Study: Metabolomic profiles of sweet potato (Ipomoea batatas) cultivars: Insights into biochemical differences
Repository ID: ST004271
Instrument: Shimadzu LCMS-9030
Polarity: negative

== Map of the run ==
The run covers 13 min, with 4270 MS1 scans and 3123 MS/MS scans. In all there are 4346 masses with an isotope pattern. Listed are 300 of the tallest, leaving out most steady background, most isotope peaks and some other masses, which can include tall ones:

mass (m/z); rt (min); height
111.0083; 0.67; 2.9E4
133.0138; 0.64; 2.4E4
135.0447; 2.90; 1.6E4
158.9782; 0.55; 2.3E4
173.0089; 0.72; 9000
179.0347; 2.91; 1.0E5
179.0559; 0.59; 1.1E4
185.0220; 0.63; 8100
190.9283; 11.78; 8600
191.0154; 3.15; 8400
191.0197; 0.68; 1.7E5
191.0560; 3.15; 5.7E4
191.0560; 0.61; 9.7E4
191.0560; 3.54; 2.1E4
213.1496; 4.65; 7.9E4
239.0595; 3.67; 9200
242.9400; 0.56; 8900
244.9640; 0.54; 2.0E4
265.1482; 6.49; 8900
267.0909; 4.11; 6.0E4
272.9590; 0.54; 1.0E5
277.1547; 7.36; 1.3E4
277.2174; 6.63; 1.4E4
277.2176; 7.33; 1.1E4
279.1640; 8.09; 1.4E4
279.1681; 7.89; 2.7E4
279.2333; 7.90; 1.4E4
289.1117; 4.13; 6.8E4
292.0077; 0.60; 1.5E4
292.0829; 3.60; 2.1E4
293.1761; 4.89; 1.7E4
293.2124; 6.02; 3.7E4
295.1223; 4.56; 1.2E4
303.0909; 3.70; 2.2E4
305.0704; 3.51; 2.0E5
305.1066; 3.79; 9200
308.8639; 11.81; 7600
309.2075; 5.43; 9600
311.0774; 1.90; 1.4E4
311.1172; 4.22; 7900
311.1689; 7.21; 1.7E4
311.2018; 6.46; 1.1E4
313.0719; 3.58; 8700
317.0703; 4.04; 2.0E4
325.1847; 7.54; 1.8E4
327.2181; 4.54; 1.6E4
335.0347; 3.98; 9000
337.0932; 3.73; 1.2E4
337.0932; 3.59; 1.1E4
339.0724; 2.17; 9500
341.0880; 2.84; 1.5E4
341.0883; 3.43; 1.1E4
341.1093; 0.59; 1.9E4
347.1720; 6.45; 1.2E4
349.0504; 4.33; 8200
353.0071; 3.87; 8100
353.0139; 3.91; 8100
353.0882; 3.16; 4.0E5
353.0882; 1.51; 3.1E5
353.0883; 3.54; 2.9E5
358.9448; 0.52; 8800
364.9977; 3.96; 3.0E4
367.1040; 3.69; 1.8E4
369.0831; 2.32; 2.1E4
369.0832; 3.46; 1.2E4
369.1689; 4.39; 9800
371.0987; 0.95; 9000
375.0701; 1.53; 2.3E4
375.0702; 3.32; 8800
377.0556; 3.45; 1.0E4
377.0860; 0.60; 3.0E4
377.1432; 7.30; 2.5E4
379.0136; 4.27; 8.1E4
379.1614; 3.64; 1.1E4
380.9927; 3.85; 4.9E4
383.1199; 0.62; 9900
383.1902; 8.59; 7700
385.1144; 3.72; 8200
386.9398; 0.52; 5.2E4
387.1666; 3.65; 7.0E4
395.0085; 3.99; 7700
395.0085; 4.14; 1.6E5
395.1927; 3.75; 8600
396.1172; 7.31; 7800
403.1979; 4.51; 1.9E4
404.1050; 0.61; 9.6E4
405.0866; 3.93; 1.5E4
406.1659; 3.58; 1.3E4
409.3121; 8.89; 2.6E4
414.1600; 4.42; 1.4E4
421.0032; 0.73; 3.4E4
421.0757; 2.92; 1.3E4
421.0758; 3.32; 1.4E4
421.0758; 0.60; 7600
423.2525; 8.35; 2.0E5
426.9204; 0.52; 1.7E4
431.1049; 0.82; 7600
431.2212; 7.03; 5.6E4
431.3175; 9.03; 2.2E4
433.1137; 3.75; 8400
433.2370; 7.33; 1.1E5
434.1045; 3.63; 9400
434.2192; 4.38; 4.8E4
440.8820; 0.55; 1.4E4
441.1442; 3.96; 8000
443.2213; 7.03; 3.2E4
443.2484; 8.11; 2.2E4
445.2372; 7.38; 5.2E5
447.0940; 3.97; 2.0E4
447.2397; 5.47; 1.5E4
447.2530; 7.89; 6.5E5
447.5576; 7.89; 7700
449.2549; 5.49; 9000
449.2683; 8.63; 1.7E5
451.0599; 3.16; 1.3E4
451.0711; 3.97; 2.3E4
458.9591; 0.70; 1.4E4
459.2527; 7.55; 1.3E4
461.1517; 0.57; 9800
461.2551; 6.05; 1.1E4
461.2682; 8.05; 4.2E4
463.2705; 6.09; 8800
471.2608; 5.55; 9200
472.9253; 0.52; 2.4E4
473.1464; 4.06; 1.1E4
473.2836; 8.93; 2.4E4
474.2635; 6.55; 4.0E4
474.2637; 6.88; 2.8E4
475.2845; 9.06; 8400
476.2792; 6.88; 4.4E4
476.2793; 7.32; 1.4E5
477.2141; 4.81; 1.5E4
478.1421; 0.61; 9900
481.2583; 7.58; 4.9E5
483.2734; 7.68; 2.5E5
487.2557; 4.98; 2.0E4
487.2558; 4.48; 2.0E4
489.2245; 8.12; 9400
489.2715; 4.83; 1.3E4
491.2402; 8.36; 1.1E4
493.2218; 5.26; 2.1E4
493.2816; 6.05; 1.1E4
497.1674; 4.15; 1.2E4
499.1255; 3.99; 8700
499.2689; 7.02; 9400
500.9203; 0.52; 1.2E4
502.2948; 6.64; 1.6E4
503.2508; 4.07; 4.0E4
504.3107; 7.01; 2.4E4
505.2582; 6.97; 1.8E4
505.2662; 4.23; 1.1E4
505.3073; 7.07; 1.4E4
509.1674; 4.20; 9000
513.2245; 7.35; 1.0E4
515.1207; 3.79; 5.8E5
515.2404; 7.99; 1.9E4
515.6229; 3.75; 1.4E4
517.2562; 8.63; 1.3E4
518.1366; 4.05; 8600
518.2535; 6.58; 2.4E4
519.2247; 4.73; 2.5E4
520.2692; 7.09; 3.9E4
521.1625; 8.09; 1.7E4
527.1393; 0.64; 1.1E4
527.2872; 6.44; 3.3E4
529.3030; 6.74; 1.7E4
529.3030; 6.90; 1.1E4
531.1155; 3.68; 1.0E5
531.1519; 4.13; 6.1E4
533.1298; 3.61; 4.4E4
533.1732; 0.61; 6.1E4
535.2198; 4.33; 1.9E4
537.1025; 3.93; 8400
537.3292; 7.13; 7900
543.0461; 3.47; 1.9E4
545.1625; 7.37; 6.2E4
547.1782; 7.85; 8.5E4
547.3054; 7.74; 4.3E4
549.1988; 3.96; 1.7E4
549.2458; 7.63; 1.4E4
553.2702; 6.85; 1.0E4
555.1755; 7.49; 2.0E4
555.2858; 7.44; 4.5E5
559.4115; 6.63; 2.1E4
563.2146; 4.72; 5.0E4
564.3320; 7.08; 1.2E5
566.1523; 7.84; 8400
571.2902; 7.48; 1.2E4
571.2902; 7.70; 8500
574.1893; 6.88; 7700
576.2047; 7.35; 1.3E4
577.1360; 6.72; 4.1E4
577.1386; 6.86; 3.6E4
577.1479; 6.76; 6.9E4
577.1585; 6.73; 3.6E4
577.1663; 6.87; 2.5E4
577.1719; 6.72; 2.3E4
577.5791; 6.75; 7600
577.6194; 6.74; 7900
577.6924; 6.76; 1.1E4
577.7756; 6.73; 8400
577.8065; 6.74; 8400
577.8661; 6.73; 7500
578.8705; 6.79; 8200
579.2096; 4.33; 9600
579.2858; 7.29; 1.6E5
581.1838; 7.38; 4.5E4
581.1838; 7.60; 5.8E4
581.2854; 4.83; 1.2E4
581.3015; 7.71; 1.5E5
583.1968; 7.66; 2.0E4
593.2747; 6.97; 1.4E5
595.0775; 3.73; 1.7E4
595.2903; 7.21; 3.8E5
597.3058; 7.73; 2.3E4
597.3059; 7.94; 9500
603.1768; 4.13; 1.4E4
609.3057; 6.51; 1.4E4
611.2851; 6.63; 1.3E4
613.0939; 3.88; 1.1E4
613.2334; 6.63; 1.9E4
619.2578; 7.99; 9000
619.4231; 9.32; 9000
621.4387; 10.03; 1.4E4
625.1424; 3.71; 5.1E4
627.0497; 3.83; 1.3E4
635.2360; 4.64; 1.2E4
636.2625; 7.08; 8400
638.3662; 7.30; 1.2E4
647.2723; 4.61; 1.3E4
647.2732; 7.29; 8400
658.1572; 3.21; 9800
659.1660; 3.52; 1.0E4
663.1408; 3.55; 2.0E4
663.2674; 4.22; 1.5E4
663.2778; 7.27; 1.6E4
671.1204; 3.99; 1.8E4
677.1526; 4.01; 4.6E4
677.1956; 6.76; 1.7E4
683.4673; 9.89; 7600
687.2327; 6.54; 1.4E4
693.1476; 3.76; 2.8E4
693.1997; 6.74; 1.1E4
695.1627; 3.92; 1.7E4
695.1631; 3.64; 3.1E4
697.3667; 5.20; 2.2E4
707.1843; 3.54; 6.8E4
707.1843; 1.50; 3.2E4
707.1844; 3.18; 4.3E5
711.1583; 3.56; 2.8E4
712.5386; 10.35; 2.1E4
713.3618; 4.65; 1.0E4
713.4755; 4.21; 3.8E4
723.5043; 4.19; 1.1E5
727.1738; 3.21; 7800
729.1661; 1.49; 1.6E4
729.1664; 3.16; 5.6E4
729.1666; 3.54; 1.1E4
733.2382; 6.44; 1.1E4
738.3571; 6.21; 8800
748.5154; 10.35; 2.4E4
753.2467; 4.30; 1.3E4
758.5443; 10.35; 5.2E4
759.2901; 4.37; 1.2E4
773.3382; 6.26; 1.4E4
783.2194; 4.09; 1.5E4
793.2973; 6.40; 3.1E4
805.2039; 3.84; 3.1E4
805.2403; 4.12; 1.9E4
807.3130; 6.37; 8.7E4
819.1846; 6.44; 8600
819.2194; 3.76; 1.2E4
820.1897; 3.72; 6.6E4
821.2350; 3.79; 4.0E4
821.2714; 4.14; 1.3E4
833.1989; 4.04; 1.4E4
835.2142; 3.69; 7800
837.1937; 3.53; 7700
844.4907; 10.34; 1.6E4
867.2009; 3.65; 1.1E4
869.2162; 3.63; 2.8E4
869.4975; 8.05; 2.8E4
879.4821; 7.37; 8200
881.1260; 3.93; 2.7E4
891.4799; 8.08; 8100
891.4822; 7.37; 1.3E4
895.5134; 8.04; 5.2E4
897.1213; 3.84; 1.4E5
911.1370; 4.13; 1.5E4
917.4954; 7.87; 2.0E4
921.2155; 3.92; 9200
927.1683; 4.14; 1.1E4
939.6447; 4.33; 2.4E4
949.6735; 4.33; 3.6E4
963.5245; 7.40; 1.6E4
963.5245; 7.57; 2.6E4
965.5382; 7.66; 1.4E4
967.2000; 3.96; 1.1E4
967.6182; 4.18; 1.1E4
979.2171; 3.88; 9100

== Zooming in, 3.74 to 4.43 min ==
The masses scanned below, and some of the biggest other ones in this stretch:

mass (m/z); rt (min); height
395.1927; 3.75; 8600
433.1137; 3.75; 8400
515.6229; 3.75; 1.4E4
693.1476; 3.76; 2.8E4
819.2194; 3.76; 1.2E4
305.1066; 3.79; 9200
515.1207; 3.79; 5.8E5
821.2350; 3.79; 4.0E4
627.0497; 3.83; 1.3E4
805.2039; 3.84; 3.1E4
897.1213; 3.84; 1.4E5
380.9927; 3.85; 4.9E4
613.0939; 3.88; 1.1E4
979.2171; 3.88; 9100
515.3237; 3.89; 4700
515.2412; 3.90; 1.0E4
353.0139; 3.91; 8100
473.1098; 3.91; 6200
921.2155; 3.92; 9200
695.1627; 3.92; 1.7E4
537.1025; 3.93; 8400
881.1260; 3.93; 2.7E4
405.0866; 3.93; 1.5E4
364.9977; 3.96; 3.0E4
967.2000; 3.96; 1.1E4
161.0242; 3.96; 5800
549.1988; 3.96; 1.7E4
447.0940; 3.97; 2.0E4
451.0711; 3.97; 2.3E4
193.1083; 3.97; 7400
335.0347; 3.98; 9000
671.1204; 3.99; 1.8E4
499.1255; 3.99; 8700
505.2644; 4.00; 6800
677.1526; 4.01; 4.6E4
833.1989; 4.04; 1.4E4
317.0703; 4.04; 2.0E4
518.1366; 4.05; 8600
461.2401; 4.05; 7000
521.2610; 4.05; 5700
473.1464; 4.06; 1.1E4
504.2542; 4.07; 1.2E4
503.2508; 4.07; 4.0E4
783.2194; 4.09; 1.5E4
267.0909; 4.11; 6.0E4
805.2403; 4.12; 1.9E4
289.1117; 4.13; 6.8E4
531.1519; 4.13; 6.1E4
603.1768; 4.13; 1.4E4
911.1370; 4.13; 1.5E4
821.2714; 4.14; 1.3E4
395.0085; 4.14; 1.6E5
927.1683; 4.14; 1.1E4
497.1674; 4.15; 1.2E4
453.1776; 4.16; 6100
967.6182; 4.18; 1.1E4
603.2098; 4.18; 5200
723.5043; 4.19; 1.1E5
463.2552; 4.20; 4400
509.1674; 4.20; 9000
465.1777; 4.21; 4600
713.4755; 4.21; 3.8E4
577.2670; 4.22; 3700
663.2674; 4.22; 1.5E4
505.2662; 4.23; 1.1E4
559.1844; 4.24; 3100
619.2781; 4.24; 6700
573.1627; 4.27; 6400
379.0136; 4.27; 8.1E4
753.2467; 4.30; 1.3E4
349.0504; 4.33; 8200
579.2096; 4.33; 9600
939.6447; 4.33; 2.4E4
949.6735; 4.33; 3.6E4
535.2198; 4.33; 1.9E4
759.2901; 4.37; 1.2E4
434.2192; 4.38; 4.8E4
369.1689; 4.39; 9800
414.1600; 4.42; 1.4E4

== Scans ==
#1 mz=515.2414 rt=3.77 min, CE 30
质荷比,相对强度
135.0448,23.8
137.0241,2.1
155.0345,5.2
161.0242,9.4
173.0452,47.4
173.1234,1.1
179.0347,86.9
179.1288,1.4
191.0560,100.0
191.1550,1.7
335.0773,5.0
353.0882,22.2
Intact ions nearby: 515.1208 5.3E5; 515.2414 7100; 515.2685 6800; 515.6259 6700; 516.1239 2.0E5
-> Candidate ion formulas, none certain: C25H40O9P- 0.56; C27H35N2O8- 0.43. If right, neutral C25H41O9P, [M-H]-. If C25H40O9P-: assigned product ions: 191.0560 C7H11O6-, 179.0347 C9H7O4-, 173.0452 C7H9O5-, 161.0242 C9H5O3-, 155.0345 C7H7O4-, 135.0448 C8H7O2-. The spectrum may be mixed.

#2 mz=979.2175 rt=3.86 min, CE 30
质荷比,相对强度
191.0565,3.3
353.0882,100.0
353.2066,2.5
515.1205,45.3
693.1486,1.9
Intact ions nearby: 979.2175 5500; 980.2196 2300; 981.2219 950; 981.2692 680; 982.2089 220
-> Ion formula probably C46H43O24-.
Peak assignments: 515.1205 C25H23O12-; 353.0882 C16H17O9-

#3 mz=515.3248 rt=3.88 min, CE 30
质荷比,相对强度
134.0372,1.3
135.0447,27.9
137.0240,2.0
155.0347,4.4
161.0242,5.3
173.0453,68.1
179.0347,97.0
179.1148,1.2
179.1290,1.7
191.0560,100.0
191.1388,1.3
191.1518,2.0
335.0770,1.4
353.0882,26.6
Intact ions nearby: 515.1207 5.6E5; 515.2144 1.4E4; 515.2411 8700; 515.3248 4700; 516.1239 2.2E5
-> Candidate ion formulas, none certain: C24H51O9S- 0.08. The spectrum may be mixed.

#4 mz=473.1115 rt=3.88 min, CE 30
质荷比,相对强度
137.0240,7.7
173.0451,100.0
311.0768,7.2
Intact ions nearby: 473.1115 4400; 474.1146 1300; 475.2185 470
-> [M-H]- of C23H22O11; a weak lead is O=C(C=Cc1ccc(O)c(O)c1)OC1CC(O)(C(=O)O)CC(O)C1OC(=O)c1ccc(O)cc1 or something close to it.
Peak assignments: 311.0768 C14H15O8- (loss of C9H6O3); 173.0451 C7H9O5-; 137.0240 C7H5O3-
Ranked candidates for C23H22O11 [M-H]-: O=C(C=Cc1ccc(O)c(O)c1)OC1CC(O)(C(=O)O)CC(O)C1OC(=O)c1ccc(O)cc1 0.40; not listed 0.60

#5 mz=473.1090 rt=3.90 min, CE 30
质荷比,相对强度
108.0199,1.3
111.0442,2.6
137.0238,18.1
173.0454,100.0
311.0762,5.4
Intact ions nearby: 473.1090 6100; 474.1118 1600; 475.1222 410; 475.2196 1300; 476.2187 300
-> [M-H]- of C23H22O11; a weak lead is O=C(C=Cc1ccc(O)c(O)c1)OC1CC(O)(C(=O)O)CC(O)C1OC(=O)c1ccc(O)cc1 or something close to it. Class: Organooxygen compounds.
Peak assignments: 311.0762 C14H15O8- (loss of C9H6O3); 173.0454 C7H9O5-; 137.0238 C7H5O3-
Ranked candidates for C23H22O11 [M-H]-: O=C(C=Cc1ccc(O)c(O)c1)OC1CC(O)(C(=O)O)CC(O)C1OC(=O)c1ccc(O)cc1 0.40; not listed 0.60

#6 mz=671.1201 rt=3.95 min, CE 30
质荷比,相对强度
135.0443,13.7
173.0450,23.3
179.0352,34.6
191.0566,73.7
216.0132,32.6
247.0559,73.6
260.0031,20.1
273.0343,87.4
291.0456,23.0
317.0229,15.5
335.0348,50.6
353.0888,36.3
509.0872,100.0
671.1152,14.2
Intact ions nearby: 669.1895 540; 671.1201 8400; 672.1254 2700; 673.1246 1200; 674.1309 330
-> Candidate ion formulas, none certain: C31H28O15P- 0.30.

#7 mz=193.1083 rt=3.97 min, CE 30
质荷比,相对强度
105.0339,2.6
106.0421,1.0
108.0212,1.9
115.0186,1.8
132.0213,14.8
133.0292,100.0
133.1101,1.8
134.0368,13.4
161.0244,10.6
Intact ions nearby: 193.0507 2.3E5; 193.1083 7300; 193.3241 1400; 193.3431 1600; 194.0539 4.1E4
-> Reads as multiply charged ion. Another ion of the same compound would help confirm this. The spectrum may be mixed.

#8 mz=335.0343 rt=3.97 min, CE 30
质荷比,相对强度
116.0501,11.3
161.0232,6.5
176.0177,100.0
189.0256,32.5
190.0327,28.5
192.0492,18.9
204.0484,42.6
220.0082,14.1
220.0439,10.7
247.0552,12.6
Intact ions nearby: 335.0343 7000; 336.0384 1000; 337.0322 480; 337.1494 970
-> C14H11N2O6S-; most likely C14H12N2O6S as [M-H]-. No structure assigned.
Peak assignments: 247.0552 C12H11N2O2S- (loss of C2O4); 220.0439 C11H10NO2S- (loss of C3HNO4); 220.0082 C10H6NO3S- (loss of C4H5NO3); 204.0484 C11H10NOS- (loss of C3HNO5); 190.0327 C10H8NOS- (loss of C4H3NO5); 189.0256 C10H7NOS-•; 176.0177 C9H6NOS- (loss of C5H5NO5); 116.0501 C8H6N-

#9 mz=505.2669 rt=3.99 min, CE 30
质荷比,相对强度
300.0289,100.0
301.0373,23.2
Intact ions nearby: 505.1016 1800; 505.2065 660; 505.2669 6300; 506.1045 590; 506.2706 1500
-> Ion formula probably C24H41O11-. This scan alone may not settle the call. Some main peaks are unassigned, so the spectrum may be mixed.

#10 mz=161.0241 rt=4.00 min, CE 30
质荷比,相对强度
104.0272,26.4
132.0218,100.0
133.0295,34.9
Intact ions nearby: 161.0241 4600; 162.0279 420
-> C9H5O3-; most likely C9H6O3 as [M-H]-. No structure assigned.
Peak assignments: 133.0295 C8H5O2- (loss of CO); 104.0272 C7H4O-•

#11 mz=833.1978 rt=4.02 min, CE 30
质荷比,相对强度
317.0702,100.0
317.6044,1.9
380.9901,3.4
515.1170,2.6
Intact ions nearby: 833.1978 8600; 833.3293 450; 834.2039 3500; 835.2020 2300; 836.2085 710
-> Ion formula probably C34H41O24-. This scan alone may not settle the call.

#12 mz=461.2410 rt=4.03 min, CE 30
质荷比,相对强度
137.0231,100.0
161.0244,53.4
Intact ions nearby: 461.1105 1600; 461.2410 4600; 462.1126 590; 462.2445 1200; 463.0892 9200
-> Ion formula probably C22H37O10-. Another ion of the same compound would help confirm this.

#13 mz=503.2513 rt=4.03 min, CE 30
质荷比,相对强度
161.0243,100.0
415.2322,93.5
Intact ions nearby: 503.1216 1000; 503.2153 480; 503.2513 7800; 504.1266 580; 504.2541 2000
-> Ion formula probably C24H39O11-.
Peak assignments: 415.2322 C21H35O8- (loss of C3H4O3); 161.0243 C9H5O3-

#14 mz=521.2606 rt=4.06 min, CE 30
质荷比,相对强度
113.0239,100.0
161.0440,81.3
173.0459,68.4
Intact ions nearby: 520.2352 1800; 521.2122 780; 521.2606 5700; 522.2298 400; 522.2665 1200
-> Composition C24H41O12-; not identified further.
Peak assignments: 173.0459 C7H9O5-; 113.0239 C5H5O3-

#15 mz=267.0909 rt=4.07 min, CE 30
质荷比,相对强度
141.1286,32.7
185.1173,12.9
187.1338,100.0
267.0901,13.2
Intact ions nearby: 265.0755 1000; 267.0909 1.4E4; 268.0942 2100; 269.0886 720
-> Ion formula probably C10H19O6S-. This scan alone may not settle the call.
Peak assignments: 267.0901 C10H19O6S- precursor; 187.1338 C10H19O3- (loss of SO3); 185.1173 C10H17O3- (loss of H2O3S); 141.1286 C9H17O- (loss of CH2O5S)

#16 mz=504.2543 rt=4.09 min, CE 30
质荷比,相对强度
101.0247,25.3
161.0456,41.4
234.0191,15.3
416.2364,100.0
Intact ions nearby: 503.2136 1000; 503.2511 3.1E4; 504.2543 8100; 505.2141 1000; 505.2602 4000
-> Ion formula probably C24H39O11-. The selected precursor is its M+1 isotope peak.

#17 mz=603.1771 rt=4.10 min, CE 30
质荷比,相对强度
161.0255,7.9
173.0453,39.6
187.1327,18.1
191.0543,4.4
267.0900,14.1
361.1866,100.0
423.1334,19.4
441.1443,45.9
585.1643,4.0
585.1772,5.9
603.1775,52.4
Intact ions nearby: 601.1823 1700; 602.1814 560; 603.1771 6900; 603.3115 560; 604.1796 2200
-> Ion formula probably C26H35O14S-.
Peak assignments: 603.1775 C26H35O14S- precursor; 441.1443 C17H29O11S- (loss of C9H6O3); 423.1334 C17H27O10S- (loss of C9H8O4); 361.1866 C17H29O8-; 267.0900 C10H19O6S-; 191.0543 C11H11OS-; 187.1327 C10H19O3-; 173.0453 C7H9O5-

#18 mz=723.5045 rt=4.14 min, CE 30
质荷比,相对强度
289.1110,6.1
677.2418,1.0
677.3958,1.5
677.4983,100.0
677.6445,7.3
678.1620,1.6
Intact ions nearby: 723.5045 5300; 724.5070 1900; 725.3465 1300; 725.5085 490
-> Mass differences fit CH2O2 to 677.4983.

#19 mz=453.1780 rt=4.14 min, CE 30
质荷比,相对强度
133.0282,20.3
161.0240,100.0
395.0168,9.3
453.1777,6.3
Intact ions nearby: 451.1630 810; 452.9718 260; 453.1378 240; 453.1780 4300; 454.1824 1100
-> Ion formula probably C22H29O10-.
Peak assignments: 453.1777 C22H29O10- precursor; 161.0240 C9H5O3-
Ranked candidates: CC1(C)OCC(COC(=O)COc2ccc(OCC(=O)OCC3COC(C)(C)O3)cc2)O1 as [M-H]- 0.14; COC1CC2(CCC(COC(=O)C=Cc3ccc(O)c(O)c3)CC2O)C(OC)O1 as [M+HCOO]- 0.04; not listed 0.82

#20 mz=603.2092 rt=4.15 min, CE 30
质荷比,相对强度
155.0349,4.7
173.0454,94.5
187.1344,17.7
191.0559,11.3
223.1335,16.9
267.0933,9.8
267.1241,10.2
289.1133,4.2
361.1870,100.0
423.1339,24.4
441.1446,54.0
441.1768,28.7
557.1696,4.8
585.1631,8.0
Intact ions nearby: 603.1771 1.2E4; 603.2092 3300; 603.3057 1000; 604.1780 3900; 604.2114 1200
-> Candidate ion formulas, none certain: C23H40O16P- 0.38. The spectrum may be mixed.

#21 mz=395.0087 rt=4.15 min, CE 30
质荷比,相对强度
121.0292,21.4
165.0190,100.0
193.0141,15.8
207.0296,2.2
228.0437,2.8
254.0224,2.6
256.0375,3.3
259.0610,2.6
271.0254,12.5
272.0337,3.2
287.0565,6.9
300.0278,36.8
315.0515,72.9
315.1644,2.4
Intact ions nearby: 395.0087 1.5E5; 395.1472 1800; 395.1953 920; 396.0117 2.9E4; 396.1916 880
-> C16H11O10S-; most likely C16H12O10S as [M-H]-. No structure assigned.
Peak assignments: 315.0515 C16H11O7- (loss of SO3); 300.0278 C15H8O7-•; 287.0565 C15H11O6- (loss of CO4S); 193.0141 C9H5O5-; 165.0190 C8H5O4-; 121.0292 C7H5O2-
Ranked candidates for C16H12O10S [M-H]-: Rhamnetin 3-O-sulfate, COc1cc(O)c2c(=O)c(OS(=O)(=O)O)c(-c3ccc(O)c(O)c3)oc2c1 0.07; COc1cc(O)c2c(=O)c(O)c(-c3ccc(O)c(OS(=O)(=O)O)c3)oc2c1 (in silico) 0.07; not listed 0.86

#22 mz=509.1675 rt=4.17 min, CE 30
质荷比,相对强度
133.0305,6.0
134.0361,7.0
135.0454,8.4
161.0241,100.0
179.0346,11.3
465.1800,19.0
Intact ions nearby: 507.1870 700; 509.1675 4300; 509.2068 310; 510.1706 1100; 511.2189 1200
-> C24H29O12-; most likely C24H30O12 as [M-H]-. No structure assigned.
Peak assignments: 179.0346 C9H7O4-; 161.0241 C9H5O3-; 135.0454 C8H7O2-

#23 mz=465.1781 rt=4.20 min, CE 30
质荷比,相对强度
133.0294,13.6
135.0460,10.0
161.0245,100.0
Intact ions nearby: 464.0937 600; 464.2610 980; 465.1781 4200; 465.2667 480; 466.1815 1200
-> C23H29O10-; most likely C23H30O10 as [M-H]-. No structure assigned.
Peak assignments: 161.0245 C9H5O3-; 135.0460 C8H7O2-; 133.0294 C8H5O2-

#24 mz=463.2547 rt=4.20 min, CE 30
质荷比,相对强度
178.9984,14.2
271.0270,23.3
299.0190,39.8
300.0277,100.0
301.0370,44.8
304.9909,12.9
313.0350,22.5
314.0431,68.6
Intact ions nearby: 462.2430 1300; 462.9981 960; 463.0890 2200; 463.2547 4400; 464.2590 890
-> Ion formula probably C22H39O10-. This scan alone may not settle the call. Some main peaks are unassigned, so the spectrum may be mixed.

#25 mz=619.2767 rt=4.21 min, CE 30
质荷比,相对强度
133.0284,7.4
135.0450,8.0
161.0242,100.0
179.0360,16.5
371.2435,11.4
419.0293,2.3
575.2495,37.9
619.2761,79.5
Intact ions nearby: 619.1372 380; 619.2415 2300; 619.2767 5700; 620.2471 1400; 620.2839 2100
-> C32H43O12-; most likely C32H44O12 as [M-H]-. No structure assigned.
Peak assignments: 619.2761 C32H43O12- precursor; 575.2495 C30H39O11- (loss of C2H4O); 371.2435 C20H35O6-; 161.0242 C9H5O3-; 135.0450 C8H7O2-; 133.0284 C8H5O2-

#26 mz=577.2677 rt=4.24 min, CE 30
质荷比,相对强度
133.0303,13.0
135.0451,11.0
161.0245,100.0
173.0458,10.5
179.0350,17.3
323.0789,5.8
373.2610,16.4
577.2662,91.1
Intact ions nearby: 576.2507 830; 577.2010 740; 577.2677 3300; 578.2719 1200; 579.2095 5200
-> C30H41O11-; most likely C30H42O11 as [M-H]-. No structure assigned. This scan alone may not settle the call.
Peak assignments: 577.2662 C30H41O11- precursor; 179.0350 C9H7O4-; 173.0458 C7H9O5-; 161.0245 C9H5O3-; 135.0451 C8H7O2-; 133.0303 C8H5O2-

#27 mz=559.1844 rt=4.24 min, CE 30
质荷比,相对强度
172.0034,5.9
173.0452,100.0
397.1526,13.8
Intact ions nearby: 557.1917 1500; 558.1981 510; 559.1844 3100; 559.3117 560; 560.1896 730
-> C28H31O12-; most likely C28H32O12 as [M-H]-. No structure assigned. Class: Organooxygen compounds. This scan alone may not settle the call.
Peak assignments: 173.0452 C7H9O5-

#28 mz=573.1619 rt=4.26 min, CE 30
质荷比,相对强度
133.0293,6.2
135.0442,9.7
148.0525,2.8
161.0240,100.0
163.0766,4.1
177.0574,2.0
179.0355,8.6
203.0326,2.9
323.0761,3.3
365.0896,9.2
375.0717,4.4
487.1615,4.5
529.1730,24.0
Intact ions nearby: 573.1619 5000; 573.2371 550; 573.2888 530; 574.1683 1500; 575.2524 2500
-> C28H29O13-; most likely C28H30O13 as [M-H]-. No structure assigned.
Peak assignments: 529.1730 C27H29O11- (loss of CO2); 487.1615 C25H27O10- (loss of C3H2O3); 375.0717 C18H15O9- (loss of C10H14O4); 179.0355 C9H7O4-; 163.0766 C10H11O2-; 161.0240 C9H5O3-; 135.0442 C8H7O2-; 133.0293 C8H5O2-

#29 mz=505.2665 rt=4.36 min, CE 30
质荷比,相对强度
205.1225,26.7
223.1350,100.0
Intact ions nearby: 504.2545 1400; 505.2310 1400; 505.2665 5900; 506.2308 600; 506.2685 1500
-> Ion formula probably C24H41O11-. This scan alone may not settle the call.

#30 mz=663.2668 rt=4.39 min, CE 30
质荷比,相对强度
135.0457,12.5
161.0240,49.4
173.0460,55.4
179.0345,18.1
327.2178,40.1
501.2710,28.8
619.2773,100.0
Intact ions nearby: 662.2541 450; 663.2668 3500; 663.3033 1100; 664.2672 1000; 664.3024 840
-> Ion formula probably C33H43O14-.
Peak assignments: 619.2773 C32H43O12- (loss of CO2); 327.2178 C18H31O5-; 179.0345 C9H7O4-; 173.0460 C7H9O5-; 161.0240 C9H5O3-; 135.0457 C8H7O2-

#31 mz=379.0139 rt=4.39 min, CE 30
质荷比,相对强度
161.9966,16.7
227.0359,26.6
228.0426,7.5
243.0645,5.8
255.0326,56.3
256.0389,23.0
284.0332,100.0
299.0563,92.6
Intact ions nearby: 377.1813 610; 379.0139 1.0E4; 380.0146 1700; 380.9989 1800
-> C16H11O9S-; most likely C16H12O9S as [M-H]-. No structure assigned. Class: Flavonoids.
Peak assignments: 299.0563 C16H11O6- (loss of SO3); 284.0332 C15H8O6-•
Ranked candidates for C16H12O9S [M-H]-: COc1c(-c2ccc(O)cc2)oc2cc(OS(=O)(=O)O)cc(O)c2c1=O (in silico) 0.13; not listed 0.87

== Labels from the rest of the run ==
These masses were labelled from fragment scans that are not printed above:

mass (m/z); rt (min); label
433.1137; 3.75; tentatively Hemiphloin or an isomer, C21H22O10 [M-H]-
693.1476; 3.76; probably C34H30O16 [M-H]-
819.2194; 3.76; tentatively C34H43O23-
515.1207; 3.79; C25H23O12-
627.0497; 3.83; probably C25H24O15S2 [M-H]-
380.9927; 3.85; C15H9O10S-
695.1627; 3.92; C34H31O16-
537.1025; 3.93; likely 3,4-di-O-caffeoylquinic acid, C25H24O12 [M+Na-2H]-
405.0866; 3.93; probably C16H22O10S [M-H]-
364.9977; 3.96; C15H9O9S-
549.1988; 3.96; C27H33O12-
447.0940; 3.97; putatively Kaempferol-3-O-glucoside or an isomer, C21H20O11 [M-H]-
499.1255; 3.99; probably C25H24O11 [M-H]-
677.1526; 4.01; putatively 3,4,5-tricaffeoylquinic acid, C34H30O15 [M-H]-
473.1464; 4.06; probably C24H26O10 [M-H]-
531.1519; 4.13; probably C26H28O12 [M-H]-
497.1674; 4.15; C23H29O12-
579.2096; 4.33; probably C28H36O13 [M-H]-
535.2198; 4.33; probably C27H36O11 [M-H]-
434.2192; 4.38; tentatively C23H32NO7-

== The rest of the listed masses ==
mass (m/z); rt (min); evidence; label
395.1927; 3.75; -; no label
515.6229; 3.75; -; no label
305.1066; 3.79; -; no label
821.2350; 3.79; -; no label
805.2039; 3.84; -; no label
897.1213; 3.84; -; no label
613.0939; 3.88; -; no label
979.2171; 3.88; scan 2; tentatively C46H43O24-
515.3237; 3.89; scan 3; no label
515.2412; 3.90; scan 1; no label
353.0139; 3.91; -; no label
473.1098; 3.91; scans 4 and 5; tentatively O=C(C=Cc1ccc(O)c(O)c1)OC1CC(O)(C(=O)O)CC(O)C1OC(=O)c1ccc(O)cc1 or an isomer, C23H22O11 [M-H]-
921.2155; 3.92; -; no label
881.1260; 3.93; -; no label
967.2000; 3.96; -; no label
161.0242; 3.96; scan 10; probably C9H6O3 [M-H]-
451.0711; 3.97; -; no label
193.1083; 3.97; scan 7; probably a multiply charged ion
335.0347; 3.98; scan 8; probably C14H12N2O6S [M-H]-
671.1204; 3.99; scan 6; no label
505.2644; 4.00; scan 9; tentatively C24H41O11- (the spectrum may be mixed)
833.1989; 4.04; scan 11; tentatively C34H41O24-
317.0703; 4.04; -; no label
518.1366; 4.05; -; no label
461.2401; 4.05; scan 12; tentatively C22H37O10-
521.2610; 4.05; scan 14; C24H41O12-
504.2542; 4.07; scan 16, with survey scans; probably an isotope peak of 503.2508
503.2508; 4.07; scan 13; tentatively C24H39O11-
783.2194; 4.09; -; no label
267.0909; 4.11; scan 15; tentatively C10H19O6S-
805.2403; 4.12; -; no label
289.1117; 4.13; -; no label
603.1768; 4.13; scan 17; tentatively C26H35O14S-
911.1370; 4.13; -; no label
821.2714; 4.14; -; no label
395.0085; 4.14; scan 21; probably C16H12O10S [M-H]-
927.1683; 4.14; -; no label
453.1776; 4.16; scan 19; tentatively C22H29O10-
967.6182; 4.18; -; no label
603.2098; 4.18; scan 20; no label
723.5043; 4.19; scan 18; no label
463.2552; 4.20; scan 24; tentatively C22H39O10- (the spectrum may be mixed)
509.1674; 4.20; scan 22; probably C24H30O12 [M-H]-
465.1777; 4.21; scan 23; probably C23H30O10 [M-H]-
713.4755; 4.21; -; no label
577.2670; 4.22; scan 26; probably C30H42O11 [M-H]-
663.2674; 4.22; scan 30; tentatively C33H43O14-
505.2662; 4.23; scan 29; tentatively C24H41O11-
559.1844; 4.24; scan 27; probably C28H32O12 [M-H]-
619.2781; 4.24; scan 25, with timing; C32H43O12-, probably an in-source fragment of the molecule that gives 663.2674 (tentatively C33H43O14-)
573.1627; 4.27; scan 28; probably C28H30O13 [M-H]-
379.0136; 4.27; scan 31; probably C16H12O9S [M-H]-
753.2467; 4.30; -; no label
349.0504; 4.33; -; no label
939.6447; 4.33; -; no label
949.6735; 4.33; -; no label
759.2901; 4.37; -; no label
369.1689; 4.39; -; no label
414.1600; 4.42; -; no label